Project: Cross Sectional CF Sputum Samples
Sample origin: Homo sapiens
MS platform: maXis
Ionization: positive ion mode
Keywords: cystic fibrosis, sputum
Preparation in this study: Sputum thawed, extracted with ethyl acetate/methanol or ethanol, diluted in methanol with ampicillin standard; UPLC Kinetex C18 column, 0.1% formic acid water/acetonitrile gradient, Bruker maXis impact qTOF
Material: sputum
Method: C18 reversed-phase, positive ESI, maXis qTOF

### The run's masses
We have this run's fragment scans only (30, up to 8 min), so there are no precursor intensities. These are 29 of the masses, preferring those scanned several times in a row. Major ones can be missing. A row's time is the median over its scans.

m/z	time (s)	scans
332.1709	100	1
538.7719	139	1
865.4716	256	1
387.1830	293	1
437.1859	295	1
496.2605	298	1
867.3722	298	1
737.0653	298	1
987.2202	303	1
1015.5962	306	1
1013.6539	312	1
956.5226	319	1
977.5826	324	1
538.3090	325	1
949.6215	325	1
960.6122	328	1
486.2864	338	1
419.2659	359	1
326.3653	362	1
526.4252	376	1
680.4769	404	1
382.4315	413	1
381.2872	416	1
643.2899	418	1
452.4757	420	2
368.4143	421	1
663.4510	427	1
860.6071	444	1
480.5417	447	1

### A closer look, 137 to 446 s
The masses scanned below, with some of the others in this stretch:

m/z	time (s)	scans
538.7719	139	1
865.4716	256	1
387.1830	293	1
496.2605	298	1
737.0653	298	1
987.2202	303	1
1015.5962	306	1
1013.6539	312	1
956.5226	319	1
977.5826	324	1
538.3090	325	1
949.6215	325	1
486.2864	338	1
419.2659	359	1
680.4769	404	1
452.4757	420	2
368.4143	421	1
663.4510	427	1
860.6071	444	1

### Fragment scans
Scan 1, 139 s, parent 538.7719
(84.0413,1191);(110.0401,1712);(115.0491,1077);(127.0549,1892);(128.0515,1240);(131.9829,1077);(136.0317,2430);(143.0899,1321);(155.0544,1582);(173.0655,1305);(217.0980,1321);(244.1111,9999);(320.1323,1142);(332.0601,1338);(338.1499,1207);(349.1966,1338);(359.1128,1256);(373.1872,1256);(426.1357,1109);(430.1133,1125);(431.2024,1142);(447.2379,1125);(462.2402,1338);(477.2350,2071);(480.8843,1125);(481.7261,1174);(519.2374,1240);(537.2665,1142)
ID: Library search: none. No confident formula. By mass alone: 127.0549 C10H7+, 115.0491 C4H7N2O2+.

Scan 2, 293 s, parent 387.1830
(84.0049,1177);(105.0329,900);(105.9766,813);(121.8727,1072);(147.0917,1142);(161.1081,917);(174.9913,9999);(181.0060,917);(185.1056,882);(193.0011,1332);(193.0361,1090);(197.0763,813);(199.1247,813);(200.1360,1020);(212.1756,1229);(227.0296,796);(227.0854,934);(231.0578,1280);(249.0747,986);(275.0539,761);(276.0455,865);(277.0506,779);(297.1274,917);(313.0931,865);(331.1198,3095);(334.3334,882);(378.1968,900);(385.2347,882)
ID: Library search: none. No confident formula. Precursor loses C4H8 to 331.1198. By mass alone: 147.0917 C9H11N2+.

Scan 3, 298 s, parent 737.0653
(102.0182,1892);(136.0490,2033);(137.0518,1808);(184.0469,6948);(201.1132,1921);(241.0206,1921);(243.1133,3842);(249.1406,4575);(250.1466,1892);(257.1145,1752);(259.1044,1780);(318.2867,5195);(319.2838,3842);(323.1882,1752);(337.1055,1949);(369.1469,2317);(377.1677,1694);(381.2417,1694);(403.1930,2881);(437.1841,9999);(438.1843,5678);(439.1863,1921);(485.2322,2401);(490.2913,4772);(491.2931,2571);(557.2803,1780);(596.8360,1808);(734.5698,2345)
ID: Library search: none. No confident formula. By mass alone: 102.0182 C3H4NO3+.

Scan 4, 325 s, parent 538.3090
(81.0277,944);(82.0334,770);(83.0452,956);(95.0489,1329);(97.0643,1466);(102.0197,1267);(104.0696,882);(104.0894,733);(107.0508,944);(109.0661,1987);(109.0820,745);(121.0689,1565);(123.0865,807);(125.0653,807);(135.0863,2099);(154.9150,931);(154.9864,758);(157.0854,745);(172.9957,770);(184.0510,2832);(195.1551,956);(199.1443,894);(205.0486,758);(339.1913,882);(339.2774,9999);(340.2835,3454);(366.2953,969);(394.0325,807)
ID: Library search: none. No confident formula. By mass alone: 104.0696 C4H10NO2+.

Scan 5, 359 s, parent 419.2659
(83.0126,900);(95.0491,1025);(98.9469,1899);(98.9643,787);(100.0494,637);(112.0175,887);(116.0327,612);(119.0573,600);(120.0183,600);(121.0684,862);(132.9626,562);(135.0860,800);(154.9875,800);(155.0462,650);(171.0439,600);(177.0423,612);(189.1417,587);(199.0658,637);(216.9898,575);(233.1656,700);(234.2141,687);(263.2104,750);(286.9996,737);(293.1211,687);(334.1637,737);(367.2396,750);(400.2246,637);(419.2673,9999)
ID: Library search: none. No confident formula. By mass alone: 100.0494 C3H6N3O+, 83.0126 C4H3O2+.

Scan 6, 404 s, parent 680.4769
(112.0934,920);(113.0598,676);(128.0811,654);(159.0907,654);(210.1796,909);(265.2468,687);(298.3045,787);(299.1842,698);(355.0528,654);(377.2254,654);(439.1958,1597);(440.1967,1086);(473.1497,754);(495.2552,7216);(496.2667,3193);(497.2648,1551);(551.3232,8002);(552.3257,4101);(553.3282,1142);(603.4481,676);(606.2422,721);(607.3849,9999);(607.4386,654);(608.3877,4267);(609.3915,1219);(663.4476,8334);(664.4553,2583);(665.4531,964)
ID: Tentative composition C42H67NO4P+. A better scan would help confirm this.

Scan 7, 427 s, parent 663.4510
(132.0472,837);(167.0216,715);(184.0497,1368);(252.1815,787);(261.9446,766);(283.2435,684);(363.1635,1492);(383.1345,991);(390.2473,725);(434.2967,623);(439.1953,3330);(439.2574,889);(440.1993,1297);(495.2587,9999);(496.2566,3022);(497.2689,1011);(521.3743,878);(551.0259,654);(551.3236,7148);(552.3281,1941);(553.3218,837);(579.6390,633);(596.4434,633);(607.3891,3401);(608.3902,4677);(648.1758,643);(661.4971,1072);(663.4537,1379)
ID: C42H64O4P+; most likely C42H63O4P as [M+H]+. No structure assigned. Much of the strong signal is not assigned to this ion.

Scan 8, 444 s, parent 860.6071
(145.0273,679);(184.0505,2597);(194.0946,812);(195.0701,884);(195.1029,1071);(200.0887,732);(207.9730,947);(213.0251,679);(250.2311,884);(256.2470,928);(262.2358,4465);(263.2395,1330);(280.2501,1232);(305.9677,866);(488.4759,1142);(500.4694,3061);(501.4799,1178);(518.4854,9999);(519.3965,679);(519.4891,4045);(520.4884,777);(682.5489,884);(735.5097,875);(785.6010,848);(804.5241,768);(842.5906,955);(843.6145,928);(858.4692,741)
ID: Tentative composition C46H86NO13+. A better scan would help confirm this.

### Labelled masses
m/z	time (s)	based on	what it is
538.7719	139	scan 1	unknown
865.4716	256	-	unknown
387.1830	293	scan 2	unknown
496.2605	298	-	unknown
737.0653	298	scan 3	unknown
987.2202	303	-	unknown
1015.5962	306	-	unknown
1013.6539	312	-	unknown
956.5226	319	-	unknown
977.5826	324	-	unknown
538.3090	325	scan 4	unknown
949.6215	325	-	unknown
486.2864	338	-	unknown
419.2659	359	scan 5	unknown
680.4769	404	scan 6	tentatively C42H67NO4P+
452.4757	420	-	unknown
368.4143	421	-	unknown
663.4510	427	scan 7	probably C42H63O4P [M+H]+ (the spectrum may be mixed)
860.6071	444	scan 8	tentatively C46H86NO13+